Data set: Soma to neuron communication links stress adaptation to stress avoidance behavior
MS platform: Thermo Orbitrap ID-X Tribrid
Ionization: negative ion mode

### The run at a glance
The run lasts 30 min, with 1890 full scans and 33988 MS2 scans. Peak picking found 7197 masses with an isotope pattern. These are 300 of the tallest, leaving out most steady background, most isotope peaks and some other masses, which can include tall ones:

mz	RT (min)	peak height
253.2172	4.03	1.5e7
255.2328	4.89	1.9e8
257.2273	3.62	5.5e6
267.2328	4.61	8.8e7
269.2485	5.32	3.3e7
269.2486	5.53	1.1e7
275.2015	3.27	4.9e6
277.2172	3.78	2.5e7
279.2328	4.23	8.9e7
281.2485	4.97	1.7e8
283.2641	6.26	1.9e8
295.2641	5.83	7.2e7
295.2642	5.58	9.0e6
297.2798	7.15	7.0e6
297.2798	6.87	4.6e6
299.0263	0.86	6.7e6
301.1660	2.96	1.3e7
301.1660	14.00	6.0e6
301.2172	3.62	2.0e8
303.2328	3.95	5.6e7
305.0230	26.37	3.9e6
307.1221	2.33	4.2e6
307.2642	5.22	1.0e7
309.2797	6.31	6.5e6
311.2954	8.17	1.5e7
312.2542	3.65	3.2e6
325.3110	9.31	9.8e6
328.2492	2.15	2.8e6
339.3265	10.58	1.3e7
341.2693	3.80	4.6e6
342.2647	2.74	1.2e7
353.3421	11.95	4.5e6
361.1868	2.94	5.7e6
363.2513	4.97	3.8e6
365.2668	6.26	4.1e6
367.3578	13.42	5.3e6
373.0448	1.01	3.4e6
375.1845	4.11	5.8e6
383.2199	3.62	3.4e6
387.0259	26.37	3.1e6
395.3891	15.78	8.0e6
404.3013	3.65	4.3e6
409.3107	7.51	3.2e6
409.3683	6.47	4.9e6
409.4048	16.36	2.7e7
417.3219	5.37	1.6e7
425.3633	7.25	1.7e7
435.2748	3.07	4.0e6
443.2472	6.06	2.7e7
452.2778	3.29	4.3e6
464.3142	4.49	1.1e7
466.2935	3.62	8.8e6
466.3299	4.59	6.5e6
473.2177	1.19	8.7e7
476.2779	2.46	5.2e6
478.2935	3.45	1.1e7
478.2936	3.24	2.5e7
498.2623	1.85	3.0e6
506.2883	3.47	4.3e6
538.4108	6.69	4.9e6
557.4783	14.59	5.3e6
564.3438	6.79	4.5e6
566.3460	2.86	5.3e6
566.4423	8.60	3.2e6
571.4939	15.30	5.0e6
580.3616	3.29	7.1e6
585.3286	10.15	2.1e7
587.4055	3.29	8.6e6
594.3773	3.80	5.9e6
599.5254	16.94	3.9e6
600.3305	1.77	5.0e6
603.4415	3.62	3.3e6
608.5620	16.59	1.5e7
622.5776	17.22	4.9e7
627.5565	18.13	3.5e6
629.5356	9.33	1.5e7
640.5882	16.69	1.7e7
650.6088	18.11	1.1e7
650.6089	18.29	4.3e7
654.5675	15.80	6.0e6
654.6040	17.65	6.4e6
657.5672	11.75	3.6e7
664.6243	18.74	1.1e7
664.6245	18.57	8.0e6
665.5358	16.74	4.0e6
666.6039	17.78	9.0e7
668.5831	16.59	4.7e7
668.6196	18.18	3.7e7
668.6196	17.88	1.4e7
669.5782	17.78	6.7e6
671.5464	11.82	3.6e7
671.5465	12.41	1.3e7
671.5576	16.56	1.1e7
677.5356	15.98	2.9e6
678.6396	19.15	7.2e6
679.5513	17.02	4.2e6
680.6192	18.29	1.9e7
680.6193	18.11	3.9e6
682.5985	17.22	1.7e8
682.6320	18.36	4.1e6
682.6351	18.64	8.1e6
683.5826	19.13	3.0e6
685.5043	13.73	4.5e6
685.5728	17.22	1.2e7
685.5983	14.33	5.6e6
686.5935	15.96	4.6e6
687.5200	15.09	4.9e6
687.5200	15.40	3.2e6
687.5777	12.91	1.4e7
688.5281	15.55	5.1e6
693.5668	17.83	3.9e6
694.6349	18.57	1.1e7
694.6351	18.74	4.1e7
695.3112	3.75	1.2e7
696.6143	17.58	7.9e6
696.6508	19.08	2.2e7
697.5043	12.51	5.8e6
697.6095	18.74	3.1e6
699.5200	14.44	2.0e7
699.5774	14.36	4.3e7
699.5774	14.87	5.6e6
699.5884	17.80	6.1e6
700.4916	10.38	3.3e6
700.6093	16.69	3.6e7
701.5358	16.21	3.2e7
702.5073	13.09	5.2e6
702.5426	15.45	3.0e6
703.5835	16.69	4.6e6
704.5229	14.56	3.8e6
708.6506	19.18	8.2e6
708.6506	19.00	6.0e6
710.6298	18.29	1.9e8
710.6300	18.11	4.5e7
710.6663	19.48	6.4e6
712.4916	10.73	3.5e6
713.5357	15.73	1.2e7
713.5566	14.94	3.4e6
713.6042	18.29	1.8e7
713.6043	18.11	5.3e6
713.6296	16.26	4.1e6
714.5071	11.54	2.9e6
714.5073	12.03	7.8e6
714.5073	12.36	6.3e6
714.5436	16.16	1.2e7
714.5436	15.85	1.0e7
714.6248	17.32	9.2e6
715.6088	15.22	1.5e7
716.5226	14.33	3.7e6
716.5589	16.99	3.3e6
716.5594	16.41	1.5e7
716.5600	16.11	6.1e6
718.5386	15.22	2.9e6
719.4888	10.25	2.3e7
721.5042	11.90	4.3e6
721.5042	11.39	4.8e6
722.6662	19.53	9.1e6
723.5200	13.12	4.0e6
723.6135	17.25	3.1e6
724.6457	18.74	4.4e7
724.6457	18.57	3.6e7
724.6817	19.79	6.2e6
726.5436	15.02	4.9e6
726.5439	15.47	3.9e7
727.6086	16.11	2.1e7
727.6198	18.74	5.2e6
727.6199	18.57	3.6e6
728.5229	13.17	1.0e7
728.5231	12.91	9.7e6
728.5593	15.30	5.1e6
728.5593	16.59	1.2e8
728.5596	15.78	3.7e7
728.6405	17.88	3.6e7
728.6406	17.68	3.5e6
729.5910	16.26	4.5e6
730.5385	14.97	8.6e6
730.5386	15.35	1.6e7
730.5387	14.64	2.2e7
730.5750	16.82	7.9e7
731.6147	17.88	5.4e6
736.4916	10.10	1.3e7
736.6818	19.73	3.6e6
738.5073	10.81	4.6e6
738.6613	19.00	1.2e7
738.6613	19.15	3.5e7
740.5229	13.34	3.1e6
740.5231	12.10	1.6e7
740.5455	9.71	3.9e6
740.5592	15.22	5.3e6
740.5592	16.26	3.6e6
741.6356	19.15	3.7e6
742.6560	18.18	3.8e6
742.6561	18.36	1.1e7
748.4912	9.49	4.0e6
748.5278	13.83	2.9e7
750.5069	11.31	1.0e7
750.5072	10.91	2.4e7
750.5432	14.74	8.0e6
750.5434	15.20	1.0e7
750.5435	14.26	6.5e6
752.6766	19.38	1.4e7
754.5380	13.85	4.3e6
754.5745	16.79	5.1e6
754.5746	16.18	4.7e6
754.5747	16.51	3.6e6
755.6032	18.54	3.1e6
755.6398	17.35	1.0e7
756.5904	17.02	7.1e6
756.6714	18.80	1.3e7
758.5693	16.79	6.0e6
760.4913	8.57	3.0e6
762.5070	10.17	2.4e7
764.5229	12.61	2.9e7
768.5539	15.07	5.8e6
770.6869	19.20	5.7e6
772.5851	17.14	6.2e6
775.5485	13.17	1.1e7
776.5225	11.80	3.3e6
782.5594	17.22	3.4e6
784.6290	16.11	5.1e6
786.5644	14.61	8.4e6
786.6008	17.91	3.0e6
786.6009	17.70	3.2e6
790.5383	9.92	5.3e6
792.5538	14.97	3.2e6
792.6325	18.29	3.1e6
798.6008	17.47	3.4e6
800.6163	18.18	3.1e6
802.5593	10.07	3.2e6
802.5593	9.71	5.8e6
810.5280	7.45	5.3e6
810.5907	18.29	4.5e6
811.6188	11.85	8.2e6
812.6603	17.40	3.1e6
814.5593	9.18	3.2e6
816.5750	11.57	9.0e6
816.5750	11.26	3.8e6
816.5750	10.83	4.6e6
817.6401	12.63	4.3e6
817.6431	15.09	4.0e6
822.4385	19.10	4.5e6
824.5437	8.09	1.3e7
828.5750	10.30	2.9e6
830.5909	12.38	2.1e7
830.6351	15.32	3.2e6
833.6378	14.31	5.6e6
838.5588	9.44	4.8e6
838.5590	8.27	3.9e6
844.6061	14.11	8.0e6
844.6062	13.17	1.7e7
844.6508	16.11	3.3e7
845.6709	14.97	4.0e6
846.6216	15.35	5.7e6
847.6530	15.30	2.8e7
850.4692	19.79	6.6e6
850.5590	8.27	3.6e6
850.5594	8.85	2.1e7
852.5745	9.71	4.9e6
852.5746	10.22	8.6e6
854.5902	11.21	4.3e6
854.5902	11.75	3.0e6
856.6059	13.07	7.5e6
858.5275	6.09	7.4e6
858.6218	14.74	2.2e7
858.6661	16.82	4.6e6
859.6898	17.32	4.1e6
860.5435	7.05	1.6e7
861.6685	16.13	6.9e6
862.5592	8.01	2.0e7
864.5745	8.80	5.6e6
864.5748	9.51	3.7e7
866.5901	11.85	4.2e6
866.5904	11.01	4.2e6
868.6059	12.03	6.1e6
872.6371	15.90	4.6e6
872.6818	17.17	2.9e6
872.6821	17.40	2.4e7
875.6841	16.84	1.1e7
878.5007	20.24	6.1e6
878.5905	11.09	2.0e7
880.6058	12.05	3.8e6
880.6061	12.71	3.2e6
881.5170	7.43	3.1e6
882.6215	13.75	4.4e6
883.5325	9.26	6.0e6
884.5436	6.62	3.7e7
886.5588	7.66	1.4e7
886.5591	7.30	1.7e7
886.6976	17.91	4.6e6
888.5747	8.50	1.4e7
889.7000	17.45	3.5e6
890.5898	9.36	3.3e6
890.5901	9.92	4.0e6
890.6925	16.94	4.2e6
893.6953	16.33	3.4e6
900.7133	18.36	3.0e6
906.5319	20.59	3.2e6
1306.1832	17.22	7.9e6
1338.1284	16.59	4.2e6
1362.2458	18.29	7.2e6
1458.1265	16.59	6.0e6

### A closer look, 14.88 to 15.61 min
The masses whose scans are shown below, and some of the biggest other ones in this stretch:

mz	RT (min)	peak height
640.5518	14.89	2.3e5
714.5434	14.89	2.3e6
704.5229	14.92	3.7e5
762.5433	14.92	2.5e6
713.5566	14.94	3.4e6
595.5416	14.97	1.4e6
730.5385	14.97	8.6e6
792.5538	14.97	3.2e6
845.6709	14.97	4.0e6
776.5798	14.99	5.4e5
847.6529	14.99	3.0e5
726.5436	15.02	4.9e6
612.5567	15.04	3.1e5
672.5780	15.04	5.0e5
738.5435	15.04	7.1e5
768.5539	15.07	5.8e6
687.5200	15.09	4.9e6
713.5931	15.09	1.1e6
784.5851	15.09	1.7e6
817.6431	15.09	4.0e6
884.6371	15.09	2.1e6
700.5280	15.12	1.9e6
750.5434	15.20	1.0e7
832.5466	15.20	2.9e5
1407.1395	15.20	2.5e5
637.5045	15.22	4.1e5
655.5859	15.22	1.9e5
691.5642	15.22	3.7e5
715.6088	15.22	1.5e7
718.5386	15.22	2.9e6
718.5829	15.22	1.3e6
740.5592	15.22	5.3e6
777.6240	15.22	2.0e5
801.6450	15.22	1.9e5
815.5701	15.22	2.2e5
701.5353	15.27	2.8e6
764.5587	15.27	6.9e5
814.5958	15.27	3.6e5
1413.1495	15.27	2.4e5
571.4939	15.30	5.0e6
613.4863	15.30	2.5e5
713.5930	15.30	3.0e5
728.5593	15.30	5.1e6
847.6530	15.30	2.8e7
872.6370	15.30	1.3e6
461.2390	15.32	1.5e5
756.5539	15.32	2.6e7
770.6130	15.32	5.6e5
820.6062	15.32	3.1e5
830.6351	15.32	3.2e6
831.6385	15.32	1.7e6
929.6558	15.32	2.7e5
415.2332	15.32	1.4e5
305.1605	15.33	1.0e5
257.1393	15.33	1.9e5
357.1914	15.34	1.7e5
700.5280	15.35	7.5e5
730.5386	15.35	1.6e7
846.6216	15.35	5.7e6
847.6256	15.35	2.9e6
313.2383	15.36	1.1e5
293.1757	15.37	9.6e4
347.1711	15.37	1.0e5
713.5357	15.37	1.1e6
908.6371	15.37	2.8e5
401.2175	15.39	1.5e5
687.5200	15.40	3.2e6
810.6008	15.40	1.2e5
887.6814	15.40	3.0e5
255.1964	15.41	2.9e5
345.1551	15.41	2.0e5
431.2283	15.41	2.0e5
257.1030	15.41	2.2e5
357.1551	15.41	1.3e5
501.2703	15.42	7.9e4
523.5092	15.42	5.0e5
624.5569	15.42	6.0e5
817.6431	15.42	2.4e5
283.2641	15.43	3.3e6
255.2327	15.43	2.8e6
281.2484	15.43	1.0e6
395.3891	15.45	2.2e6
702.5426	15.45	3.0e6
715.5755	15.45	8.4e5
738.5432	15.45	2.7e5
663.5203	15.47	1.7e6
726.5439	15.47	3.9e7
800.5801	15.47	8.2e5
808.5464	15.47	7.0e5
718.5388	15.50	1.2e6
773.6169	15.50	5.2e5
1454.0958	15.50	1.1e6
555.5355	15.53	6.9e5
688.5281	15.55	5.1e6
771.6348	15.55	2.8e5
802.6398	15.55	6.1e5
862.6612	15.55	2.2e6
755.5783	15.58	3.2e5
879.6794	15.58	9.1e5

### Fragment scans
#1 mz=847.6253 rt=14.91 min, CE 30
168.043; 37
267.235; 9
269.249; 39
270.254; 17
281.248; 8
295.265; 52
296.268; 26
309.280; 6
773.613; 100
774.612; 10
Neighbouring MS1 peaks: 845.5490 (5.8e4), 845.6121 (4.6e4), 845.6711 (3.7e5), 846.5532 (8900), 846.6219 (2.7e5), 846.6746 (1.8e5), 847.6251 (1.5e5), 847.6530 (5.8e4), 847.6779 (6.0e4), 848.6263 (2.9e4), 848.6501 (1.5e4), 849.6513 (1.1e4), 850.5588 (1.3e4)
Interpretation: The ion is C46H89NO10P-. The selected precursor is its M+1 isotope peak.

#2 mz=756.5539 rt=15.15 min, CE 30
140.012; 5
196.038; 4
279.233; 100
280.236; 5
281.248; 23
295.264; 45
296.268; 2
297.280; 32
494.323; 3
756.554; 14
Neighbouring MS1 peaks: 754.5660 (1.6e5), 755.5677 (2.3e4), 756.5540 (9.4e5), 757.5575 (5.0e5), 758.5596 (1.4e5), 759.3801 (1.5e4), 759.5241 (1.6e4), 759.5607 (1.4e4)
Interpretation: phosphatidylethanolamine; PE 37:2; C42H80NO8P; [M-H]-.
Annotated peaks:
m/z 756.554 precursor
m/z 297.280 C19H37O2-
m/z 295.264 C19H35O2-
m/z 281.248 C18H33O2-
m/z 279.233 C18H31O2-
m/z 196.038 C5H11NO5P-
m/z 140.012 C2H7NO4P-

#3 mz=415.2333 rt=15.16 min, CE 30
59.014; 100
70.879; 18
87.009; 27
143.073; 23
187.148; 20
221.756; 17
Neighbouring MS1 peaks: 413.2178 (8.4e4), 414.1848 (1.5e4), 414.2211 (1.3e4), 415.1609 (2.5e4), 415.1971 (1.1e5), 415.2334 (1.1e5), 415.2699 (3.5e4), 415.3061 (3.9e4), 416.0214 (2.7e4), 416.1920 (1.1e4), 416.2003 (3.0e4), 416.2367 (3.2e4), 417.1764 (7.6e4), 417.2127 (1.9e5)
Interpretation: Ion formula probably C21H35O8-. This scan alone may not settle the call. Estimated probability 0.83. The spectrum may be mixed.
Annotated peaks:
m/z 87.009 C3H3O3-
m/z 59.014 C2H3O2-

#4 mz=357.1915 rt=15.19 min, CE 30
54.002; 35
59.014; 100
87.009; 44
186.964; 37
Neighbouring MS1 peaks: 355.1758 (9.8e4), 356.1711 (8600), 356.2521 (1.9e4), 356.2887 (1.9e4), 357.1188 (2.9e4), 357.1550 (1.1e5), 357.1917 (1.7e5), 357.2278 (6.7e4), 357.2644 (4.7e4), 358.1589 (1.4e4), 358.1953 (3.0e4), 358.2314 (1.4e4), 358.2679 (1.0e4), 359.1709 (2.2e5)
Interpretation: The ion is C18H29O7-. Estimated probability 0.96.
Annotated peaks:
m/z 87.009 C3H3O3-
m/z 59.014 C2H3O2-

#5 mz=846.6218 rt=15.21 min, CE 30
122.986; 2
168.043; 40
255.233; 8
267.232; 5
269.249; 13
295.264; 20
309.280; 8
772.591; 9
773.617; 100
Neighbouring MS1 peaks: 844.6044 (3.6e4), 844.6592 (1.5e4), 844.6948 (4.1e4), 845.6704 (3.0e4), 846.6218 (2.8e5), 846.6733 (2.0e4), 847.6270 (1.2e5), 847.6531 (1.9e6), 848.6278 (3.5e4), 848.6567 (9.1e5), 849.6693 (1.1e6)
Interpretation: The ion is C46H89NO10P-.

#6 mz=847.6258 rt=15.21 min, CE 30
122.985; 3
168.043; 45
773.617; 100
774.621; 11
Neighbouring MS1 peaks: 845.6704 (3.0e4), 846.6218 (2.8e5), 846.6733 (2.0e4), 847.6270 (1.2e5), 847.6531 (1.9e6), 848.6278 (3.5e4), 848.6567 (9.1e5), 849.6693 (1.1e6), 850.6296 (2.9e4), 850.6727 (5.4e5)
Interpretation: The ion is C46H89NO10P-. The selected precursor is its M+1 isotope peak. The spectrum may be mixed.

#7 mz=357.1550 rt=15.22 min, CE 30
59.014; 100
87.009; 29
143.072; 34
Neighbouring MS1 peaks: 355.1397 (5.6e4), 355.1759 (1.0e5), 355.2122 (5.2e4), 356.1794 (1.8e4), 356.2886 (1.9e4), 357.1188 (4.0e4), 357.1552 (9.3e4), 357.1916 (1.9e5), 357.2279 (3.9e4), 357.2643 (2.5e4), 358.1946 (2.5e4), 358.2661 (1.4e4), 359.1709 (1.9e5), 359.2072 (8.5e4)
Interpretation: The ion is C17H25O8-. Estimated probability 0.96.
Annotated peaks:
m/z 143.072 C7H11O3-
m/z 87.009 C3H3O3-
m/z 59.014 C2H3O2-

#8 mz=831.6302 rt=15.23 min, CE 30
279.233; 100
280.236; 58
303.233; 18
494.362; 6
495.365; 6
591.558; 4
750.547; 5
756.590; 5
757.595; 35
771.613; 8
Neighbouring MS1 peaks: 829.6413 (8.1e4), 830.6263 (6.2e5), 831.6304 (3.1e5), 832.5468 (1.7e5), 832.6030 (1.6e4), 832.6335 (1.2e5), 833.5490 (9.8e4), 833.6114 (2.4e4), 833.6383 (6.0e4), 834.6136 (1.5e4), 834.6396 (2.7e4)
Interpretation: Tentatively the lipid PC O-36:2 (C44H86NO7P, [M+CH3COO]-). The selected precursor is its M+1 isotope peak. Estimated probability 0.87.

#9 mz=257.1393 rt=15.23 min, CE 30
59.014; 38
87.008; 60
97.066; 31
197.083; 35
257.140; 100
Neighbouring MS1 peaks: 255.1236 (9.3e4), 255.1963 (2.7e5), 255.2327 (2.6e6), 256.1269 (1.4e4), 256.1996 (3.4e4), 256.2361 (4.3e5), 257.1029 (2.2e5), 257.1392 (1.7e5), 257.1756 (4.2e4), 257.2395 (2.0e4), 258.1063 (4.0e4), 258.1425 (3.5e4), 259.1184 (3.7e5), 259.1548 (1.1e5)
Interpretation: The ion is C13H21O5-. Estimated probability 0.97.
Annotated peaks:
m/z 257.140 precursor
m/z 197.083 C10H13O4-
m/z 97.066 C6H9O-
m/z 87.008 C3H3O3-
m/z 59.014 C2H3O2-

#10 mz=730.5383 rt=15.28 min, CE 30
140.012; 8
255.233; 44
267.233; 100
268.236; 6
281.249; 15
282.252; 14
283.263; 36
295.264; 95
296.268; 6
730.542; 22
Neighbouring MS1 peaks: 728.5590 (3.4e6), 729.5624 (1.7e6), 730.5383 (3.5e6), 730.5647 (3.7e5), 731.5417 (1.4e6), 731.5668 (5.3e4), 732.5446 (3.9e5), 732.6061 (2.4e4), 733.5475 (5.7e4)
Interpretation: phosphatidylethanolamine; PE 35:1; C40H78NO8P; [M-H]-.
Annotated peaks:
m/z 730.542 precursor
m/z 295.264 C19H35O2-
m/z 283.263 C18H35O2-
m/z 281.249 C18H33O2-
m/z 267.233 C17H31O2-
m/z 255.233 C16H31O2-
m/z 140.012 C2H7NO4P-

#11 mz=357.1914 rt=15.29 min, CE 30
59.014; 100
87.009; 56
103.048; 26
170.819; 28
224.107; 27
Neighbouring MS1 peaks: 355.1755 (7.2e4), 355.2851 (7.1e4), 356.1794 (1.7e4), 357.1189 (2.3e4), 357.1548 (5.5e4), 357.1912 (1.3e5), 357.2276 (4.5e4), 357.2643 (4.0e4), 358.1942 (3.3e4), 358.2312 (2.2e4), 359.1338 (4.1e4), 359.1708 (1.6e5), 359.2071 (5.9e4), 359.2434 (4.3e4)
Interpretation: The ion is C18H29O7-. Estimated probability 0.94.
Annotated peaks:
m/z 87.009 C3H3O3-
m/z 59.014 C2H3O2-

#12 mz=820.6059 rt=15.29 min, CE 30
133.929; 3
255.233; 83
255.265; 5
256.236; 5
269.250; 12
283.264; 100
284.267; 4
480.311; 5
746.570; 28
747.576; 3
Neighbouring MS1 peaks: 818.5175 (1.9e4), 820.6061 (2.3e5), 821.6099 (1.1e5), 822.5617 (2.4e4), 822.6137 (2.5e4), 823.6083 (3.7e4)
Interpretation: Fragments are those of a phosphatidylcholine. Mass fits PC 16:0_18:0, C42H84NO8P, as [M+CH3COO]-.
Annotated peaks:
m/z 746.570 C41H81NO8P-
m/z 283.264 C18H35O2-
m/z 255.233 C16H31O2-

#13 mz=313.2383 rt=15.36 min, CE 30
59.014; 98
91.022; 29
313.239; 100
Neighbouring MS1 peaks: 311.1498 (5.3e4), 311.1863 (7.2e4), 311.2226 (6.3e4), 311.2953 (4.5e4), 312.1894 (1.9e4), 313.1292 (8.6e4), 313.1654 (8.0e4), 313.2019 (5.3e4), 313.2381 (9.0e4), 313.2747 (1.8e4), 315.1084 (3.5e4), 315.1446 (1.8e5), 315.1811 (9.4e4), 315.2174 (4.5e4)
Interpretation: Ion formula probably C18H33O4-. Estimated probability 0.90. The spectrum may be mixed.
Annotated peaks:
m/z 313.239 precursor
m/z 59.014 C2H3O2-

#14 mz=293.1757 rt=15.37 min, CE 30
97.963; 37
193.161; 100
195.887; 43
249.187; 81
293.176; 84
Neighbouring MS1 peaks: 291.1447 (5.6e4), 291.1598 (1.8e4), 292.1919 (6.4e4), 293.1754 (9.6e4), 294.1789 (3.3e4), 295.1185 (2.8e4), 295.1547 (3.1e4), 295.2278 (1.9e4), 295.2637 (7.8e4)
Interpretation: Likely formula C17H26O4 ([M-H]-, ion C17H25O4-). Estimated probability 0.88.
Annotated peaks:
m/z 293.176 precursor
m/z 249.187 C16H25O2-
m/z 193.161 C13H21O-
Possible structures for C17H26O4 [M-H]- (probability):
CC(C(=O)O)C(=O)OC1(C(C)C)C2CC3CC(C2)CC1C3 (0.09)
CC(C(=O)O)C(=O)OC1(C(C)C)CC2CC1C1CCCC21 (0.04)
CC(C(=O)O)C(=O)OC(C)(C)C1CC2CC1C1CCCC21 (0.03)
something else (0.84)

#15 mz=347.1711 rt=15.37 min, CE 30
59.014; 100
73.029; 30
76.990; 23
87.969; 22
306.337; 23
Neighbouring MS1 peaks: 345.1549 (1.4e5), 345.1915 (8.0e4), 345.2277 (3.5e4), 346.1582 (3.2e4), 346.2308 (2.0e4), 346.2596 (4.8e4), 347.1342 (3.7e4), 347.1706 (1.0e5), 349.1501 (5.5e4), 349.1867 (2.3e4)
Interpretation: Ion formula probably C16H27O8-. Estimated probability 0.85.
Annotated peaks:
m/z 73.029 C3H5O2-
m/z 59.014 C2H3O2-

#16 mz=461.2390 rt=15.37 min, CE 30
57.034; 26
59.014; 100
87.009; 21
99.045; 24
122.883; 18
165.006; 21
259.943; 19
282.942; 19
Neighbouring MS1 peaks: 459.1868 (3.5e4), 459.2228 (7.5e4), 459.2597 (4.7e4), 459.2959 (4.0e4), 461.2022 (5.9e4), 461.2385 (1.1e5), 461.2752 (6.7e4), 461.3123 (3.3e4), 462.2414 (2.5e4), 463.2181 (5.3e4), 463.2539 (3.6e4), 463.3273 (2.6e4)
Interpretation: Ion formula probably C22H37O10-. Estimated probability 0.71. The spectrum may be mixed.
Annotated peaks:
m/z 99.045 C5H7O2-
m/z 87.009 C3H3O3-
m/z 59.014 C2H3O2-
m/z 57.034 C3H5O-

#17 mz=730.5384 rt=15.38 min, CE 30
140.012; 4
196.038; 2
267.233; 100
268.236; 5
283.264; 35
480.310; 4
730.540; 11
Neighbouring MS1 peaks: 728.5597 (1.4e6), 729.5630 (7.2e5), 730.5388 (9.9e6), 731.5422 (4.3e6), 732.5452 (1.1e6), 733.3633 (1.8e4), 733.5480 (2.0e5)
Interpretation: [M-H]- of PE 17:1_18:0, C40H78NO8P (rule-based lipid annotation). Double-bond positions are not determined.
Annotated peaks:
m/z 730.540 precursor
m/z 480.310 C23H47NO7P-
m/z 283.264 C18H35O2-
m/z 267.233 C17H31O2-

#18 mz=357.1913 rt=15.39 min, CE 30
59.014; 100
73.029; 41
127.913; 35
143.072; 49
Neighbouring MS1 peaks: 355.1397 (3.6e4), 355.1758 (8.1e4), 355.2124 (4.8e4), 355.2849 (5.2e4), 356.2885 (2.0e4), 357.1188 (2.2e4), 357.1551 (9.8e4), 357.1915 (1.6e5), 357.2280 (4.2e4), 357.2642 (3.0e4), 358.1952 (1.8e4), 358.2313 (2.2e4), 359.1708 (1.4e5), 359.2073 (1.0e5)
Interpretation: Ion formula probably C18H29O7-. Estimated probability 0.90. The spectrum may be mixed.
Annotated peaks:
m/z 73.029 C3H5O2-
m/z 59.014 C2H3O2-

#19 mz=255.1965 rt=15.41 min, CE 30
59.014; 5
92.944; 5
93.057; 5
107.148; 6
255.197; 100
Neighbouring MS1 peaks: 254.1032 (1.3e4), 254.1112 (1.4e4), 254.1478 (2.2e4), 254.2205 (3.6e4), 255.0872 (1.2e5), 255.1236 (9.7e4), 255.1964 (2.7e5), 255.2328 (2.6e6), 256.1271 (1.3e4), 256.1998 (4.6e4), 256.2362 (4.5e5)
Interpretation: Ion formula probably C15H27O3-. The spectrum may be mixed.

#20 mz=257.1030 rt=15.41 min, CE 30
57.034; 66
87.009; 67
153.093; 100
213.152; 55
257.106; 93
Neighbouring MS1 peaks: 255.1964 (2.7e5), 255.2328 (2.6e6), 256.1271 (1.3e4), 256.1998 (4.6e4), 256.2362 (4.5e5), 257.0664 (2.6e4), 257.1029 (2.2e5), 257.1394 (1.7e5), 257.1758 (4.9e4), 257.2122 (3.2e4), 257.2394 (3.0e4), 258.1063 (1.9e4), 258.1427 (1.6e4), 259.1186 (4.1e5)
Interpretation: Likely formula C12H18O6 ([M-H]-, ion C12H17O6-). This scan alone may not settle the call. Estimated probability 0.73. The spectrum may be mixed.
Annotated peaks:
m/z 153.093 C9H13O2-
m/z 87.009 C3H3O3-
m/z 57.034 C3H5O-

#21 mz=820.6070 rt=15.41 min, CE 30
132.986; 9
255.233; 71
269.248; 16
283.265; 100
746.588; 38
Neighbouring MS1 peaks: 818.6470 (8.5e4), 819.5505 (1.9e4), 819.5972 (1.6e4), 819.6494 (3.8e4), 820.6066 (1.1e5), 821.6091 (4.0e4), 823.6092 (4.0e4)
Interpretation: Ion formula probably C44H87NO10P-. This scan alone may not settle the call. Estimated probability 0.70.
Annotated peaks:
m/z 283.265 C18H35O2-
m/z 269.248 C17H33O2-
m/z 255.233 C16H31O2-

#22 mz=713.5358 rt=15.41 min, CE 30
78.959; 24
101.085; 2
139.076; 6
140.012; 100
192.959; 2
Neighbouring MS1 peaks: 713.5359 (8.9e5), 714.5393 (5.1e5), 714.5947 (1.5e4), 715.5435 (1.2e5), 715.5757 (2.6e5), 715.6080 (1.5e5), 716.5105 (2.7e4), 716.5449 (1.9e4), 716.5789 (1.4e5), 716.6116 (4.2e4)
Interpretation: Ion formula probably C44H73O7-. This scan alone may not settle the call. Estimated probability 0.71.
Annotated peaks:
m/z 140.012 C6H4O4-•
m/z 139.076 C8H11O2-

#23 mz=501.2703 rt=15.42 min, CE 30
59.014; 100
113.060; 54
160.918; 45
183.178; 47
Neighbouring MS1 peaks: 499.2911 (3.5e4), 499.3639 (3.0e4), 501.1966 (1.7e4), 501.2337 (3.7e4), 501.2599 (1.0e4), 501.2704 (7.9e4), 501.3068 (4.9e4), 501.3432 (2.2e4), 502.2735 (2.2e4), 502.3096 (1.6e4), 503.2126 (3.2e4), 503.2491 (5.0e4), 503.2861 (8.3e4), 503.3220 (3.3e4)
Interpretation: Ion formula probably C25H41O10-. Another ion of the same compound would help confirm this. Estimated probability 0.68. The spectrum may be mixed.
Annotated peaks:
m/z 113.060 C6H9O2-
m/z 59.014 C2H3O2-

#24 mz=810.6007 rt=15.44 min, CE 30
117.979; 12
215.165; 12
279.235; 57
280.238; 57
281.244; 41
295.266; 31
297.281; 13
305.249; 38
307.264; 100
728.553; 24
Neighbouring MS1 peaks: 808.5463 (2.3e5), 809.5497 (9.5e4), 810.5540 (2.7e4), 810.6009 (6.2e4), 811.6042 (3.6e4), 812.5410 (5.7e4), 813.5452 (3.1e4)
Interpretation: Probably PC 38:3, C46H86NO8P, as [M-H]-.

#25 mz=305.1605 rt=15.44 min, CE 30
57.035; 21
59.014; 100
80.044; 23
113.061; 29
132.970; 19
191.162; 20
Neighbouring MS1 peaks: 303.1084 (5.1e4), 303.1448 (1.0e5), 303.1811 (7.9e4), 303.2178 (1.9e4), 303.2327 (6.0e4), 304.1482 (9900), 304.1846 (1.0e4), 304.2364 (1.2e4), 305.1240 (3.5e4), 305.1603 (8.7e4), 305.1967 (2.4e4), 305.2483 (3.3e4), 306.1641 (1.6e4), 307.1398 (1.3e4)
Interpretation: Ion formula probably C14H25O7-. Estimated probability 0.57. The spectrum may be mixed.
Annotated peaks:
m/z 113.061 C6H9O2-
m/z 59.014 C2H3O2-
m/z 57.035 C3H5O-

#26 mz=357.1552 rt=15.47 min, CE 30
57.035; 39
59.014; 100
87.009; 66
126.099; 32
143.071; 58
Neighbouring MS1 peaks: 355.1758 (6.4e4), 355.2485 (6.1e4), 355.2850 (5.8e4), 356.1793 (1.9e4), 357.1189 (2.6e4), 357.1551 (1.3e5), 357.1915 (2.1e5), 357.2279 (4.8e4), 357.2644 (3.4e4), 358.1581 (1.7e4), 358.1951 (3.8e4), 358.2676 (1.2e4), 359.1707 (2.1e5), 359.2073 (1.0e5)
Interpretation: Ion formula probably C17H25O8-. This scan alone may not settle the call. Estimated probability 0.89. The spectrum may be mixed.
Annotated peaks:
m/z 143.071 C7H11O3-
m/z 87.009 C3H3O3-
m/z 59.014 C2H3O2-
m/z 57.035 C3H5O-

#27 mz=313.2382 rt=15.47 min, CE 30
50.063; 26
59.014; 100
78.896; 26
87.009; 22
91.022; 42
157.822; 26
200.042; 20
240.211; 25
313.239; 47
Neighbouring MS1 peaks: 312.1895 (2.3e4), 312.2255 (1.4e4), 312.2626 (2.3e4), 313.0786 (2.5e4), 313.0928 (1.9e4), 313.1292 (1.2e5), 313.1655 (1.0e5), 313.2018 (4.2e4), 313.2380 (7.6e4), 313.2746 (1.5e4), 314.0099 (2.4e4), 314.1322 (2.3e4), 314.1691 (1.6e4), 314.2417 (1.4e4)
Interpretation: The ion is C18H33O4-. This scan alone may not settle the call. The spectrum may be mixed.

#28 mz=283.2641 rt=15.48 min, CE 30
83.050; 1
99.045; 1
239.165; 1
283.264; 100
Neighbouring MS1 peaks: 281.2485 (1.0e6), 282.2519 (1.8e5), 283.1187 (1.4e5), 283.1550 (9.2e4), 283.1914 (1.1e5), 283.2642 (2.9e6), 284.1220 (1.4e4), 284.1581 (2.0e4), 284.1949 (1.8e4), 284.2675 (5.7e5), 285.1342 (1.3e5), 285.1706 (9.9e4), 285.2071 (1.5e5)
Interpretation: The ion is C18H35O2-. Possibly formed in the source. Estimated probability 0.94.
Annotated peaks:
m/z 283.264 precursor
m/z 99.045 C5H7O2-
m/z 83.050 C5H7O-

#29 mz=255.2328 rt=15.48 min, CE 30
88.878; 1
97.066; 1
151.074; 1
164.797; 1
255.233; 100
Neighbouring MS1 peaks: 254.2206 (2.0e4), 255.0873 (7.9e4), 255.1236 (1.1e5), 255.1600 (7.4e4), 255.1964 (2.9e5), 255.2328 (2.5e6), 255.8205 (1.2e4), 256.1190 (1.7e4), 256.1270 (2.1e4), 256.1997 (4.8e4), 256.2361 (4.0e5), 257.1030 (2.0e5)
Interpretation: Ion formula probably C16H31O2-. Possibly formed in the source.

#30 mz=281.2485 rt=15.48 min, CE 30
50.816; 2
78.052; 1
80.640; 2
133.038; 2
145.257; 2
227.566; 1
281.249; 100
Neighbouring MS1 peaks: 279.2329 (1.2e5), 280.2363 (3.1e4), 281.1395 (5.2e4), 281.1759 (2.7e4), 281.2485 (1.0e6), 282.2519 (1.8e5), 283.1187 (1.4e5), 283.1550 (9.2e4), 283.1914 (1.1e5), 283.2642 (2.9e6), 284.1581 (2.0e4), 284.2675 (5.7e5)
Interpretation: The ion is C18H33O2-. This scan alone may not settle the call.

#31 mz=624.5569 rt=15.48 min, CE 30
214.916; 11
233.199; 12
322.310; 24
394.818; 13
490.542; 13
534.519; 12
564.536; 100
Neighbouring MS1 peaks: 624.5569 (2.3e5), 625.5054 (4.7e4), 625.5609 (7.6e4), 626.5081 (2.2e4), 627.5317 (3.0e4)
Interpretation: Tentatively the lipid Cer 36:1;O2 (C36H71NO3, [M+CH3COO]-). Estimated probability 0.62.
Annotated peaks:
m/z 564.536 C36H70NO3-

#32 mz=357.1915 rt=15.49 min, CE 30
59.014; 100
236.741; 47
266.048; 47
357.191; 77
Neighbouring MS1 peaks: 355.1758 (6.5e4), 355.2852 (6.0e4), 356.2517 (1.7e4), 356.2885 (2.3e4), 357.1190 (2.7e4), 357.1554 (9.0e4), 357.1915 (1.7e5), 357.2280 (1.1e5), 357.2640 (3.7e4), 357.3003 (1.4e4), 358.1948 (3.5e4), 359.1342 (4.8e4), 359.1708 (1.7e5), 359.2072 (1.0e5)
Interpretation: Ion formula probably C18H29O7-. Estimated probability 0.90. The spectrum may be mixed.
Annotated peaks:
m/z 357.191 precursor
m/z 59.014 C2H3O2-

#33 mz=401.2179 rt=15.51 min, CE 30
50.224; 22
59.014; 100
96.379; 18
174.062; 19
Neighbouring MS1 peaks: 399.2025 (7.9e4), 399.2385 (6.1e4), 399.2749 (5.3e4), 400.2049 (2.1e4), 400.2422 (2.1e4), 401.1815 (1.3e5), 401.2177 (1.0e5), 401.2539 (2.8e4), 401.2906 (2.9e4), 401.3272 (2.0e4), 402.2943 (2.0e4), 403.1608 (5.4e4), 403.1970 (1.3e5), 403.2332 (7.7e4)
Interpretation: The ion is C20H33O8-. This scan alone may not settle the call. Estimated probability 0.98. The spectrum may be mixed.
Annotated peaks:
m/z 59.014 C2H3O2-

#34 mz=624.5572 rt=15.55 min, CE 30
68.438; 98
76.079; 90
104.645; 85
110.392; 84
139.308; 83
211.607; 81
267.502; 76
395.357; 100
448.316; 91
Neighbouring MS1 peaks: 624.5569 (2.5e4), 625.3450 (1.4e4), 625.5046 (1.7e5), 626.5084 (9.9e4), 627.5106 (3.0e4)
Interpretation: The ion is C38H74NO5-. This scan alone may not settle the call. Much of the strong signal is not assigned to this ion.

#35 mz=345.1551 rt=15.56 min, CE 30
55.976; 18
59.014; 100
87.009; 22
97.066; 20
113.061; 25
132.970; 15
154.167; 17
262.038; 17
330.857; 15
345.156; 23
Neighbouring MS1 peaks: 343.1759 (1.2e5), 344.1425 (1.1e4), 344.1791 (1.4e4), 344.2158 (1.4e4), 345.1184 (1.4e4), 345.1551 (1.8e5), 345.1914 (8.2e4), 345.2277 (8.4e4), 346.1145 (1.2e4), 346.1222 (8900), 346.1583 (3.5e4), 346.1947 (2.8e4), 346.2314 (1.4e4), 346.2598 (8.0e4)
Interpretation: The ion is C16H25O8-. Estimated probability 0.97.
Annotated peaks:
m/z 345.156 precursor
m/z 113.061 C6H9O2-
m/z 97.066 C6H9O-
m/z 87.009 C3H3O3-
m/z 59.014 C2H3O2-

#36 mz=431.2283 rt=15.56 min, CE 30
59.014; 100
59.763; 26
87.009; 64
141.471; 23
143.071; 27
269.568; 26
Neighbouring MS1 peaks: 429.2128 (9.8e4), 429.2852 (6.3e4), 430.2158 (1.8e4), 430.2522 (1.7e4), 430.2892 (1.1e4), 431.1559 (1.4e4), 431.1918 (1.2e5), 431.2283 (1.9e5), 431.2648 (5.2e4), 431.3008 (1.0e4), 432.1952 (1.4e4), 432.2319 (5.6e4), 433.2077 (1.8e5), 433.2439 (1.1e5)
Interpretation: Ion formula probably C21H35O9-. Estimated probability 0.62. The spectrum may be mixed.
Annotated peaks:
m/z 143.071 C7H11O3-
m/z 87.009 C3H3O3-
m/z 59.014 C2H3O2-

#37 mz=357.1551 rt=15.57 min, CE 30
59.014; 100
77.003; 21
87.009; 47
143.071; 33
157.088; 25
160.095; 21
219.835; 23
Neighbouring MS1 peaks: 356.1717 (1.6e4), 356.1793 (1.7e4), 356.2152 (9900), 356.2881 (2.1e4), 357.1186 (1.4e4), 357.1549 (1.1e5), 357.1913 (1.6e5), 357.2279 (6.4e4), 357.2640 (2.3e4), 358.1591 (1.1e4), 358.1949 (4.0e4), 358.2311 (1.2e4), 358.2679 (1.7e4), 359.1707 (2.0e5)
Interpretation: The ion is C17H25O8-. Estimated probability 0.96.
Annotated peaks:
m/z 157.088 C8H13O3-
m/z 143.071 C7H11O3-
m/z 87.009 C3H3O3-
m/z 59.014 C2H3O2-

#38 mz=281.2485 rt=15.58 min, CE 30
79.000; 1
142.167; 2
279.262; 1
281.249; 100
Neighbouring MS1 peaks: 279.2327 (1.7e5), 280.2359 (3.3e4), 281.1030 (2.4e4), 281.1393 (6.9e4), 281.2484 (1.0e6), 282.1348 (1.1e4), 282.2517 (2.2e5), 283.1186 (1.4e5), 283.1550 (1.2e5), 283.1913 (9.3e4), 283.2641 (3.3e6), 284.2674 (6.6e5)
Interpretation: The ion is C18H33O2-. This scan alone may not settle the call.

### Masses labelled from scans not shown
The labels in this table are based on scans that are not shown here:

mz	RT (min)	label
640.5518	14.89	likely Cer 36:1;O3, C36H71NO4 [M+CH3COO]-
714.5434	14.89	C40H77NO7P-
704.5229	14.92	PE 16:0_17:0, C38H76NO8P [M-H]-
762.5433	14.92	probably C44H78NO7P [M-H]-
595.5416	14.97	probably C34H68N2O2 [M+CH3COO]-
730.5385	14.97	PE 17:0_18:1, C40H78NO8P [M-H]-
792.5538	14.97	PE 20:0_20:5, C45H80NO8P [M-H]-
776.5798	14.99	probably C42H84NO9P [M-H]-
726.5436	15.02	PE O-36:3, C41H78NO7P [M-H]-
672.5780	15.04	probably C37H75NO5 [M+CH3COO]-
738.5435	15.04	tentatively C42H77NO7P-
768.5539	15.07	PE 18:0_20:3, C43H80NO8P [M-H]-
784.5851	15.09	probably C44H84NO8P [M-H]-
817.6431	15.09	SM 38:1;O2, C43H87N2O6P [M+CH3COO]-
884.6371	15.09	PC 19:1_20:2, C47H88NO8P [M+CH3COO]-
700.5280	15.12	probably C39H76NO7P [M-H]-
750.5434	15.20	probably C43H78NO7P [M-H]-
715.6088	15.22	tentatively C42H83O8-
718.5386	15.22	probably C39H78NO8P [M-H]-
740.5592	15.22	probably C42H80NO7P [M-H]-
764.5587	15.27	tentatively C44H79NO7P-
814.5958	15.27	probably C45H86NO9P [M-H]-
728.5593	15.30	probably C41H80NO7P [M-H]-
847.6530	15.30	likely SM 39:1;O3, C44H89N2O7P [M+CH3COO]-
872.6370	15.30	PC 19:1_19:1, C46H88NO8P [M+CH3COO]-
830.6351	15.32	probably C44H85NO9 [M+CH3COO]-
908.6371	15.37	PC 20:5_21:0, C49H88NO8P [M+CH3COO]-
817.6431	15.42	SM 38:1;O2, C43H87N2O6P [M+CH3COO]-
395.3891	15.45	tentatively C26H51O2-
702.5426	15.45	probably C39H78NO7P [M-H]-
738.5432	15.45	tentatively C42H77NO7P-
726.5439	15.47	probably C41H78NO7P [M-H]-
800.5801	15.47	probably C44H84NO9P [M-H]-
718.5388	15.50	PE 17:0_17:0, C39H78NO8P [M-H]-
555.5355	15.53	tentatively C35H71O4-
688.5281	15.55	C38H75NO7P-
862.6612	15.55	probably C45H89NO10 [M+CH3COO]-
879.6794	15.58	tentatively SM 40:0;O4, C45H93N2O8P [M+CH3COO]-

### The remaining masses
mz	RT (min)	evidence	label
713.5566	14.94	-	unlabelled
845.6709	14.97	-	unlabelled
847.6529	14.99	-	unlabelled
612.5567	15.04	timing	probably [M-H]- of the molecule that gives 672.5780 (C37H75NO5)
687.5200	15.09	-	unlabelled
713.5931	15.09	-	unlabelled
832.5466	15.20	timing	probably [M-H+CH3COONa]- of the molecule that gives 750.5434 (C43H78NO7P)
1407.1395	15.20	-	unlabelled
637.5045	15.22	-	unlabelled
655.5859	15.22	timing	probably [M-H]- of the molecule that gives 715.6088 (tentatively C40H80O6)
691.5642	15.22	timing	probably [M+Cl]- of the molecule that gives 715.6088 (tentatively C40H80O6)
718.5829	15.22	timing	probably [M+NO3]- of the molecule that gives 715.6088 (tentatively C40H80O6)
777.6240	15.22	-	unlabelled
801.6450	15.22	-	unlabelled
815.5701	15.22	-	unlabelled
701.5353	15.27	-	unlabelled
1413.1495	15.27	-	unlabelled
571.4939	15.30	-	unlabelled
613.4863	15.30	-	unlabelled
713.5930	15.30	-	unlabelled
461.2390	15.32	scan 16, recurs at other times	tentatively C22H37O10- (the spectrum may be mixed) (perhaps background, or a peak's tail)
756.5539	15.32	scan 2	PE 37:2, C42H80NO8P [M-H]-
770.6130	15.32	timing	probably [M-H]- of the molecule that gives 830.6351 (C44H85NO9)
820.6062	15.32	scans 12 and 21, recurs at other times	PC 16:0_18:0, C42H84NO8P [M+CH3COO]- (perhaps background, or a peak's tail)
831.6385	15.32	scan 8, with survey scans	probably an isotope peak of 830.6351
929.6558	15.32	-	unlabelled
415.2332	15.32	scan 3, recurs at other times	tentatively C21H35O8- (the spectrum may be mixed) (perhaps background, or a peak's tail)
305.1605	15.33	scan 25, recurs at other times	tentatively C14H25O7- (the spectrum may be mixed) (perhaps background, or a peak's tail)
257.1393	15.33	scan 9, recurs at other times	C13H21O5- (perhaps background, or a peak's tail)
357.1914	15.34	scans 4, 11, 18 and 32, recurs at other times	C18H29O7- (perhaps background, or a peak's tail)
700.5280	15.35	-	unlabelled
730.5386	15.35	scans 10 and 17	PE 35:1, C40H78NO8P [M-H]-
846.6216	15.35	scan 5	probably C46H89NO10P-
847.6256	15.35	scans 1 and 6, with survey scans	probably an isotope peak of 846.6216
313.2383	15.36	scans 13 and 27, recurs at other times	tentatively C18H33O4- (the spectrum may be mixed) (perhaps background, or a peak's tail)
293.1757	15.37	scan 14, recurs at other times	probably C17H26O4 [M-H]- (perhaps background, or a peak's tail)
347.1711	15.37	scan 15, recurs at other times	tentatively C16H27O8- (perhaps background, or a peak's tail)
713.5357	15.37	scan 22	tentatively C44H73O7-
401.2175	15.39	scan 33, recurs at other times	probably C20H33O8- (the spectrum may be mixed) (perhaps background, or a peak's tail)
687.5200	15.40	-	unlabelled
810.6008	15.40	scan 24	likely PC 38:3, C46H86NO8P [M-H]-
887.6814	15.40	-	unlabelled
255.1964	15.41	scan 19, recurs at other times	tentatively C15H27O3- (the spectrum may be mixed) (perhaps background, or a peak's tail)
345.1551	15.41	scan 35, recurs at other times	C16H25O8- (perhaps background, or a peak's tail)
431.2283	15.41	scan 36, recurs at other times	tentatively C21H35O9- (the spectrum may be mixed) (perhaps background, or a peak's tail)
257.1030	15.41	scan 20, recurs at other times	probably C12H18O6 [M-H]- (the spectrum may be mixed) (perhaps background, or a peak's tail)
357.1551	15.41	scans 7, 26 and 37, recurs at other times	C17H25O8- (perhaps background, or a peak's tail)
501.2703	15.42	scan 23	tentatively C25H41O10- (the spectrum may be mixed)
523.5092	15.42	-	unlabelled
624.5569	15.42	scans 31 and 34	tentatively Cer 36:1;O2, C36H71NO3 [M+CH3COO]-
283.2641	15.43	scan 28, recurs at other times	C18H35O2- (perhaps background, or a peak's tail)
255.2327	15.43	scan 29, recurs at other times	tentatively C16H31O2- (perhaps background, or a peak's tail)
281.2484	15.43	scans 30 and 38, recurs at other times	probably C18H33O2- (perhaps background, or a peak's tail)
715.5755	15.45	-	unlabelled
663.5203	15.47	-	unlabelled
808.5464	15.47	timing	probably [M-H+CH3COONa]- of the molecule that gives 726.5439 (C41H78NO7P)
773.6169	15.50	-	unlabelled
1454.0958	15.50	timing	probably [2M-H]- of the molecule that gives 726.5439 (C41H78NO7P)
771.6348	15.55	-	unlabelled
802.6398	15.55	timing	probably [M-H]- of the molecule that gives 862.6612 (C45H89NO10)
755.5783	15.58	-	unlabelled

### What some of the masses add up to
- At 15.04 min, 2 masses probably come from one molecule, C37H75NO5: 672.5780 [M+CH3COO]- and 612.5567 [M-H]-.
- At 15.20 min, 2 masses probably come from one molecule, C43H78NO7P: 750.5434 [M-H]- and 832.5466 [M-H+CH3COONa]-.
- At 15.22 min, 4 masses probably come from one molecule, C40H80O6: 715.6088 [M+CH3COO]-, 655.5859 [M-H]-, 691.5642 [M+Cl]- and 718.5829 [M+NO3]-.
- At 15.32 min, 2 masses probably come from one molecule, C44H85NO9: 830.6351 [M+CH3COO]- and 770.6130 [M-H]-.
- At 15.47 min, 3 masses probably come from one molecule, C41H78NO7P: 726.5439 [M-H]-, 808.5464 [M-H+CH3COONa]- and 1454.0958 [2M-H]-.
- At 15.55 min, 2 masses probably come from one molecule, C45H89NO10: 862.6612 [M+CH3COO]- and 802.6398 [M-H]-.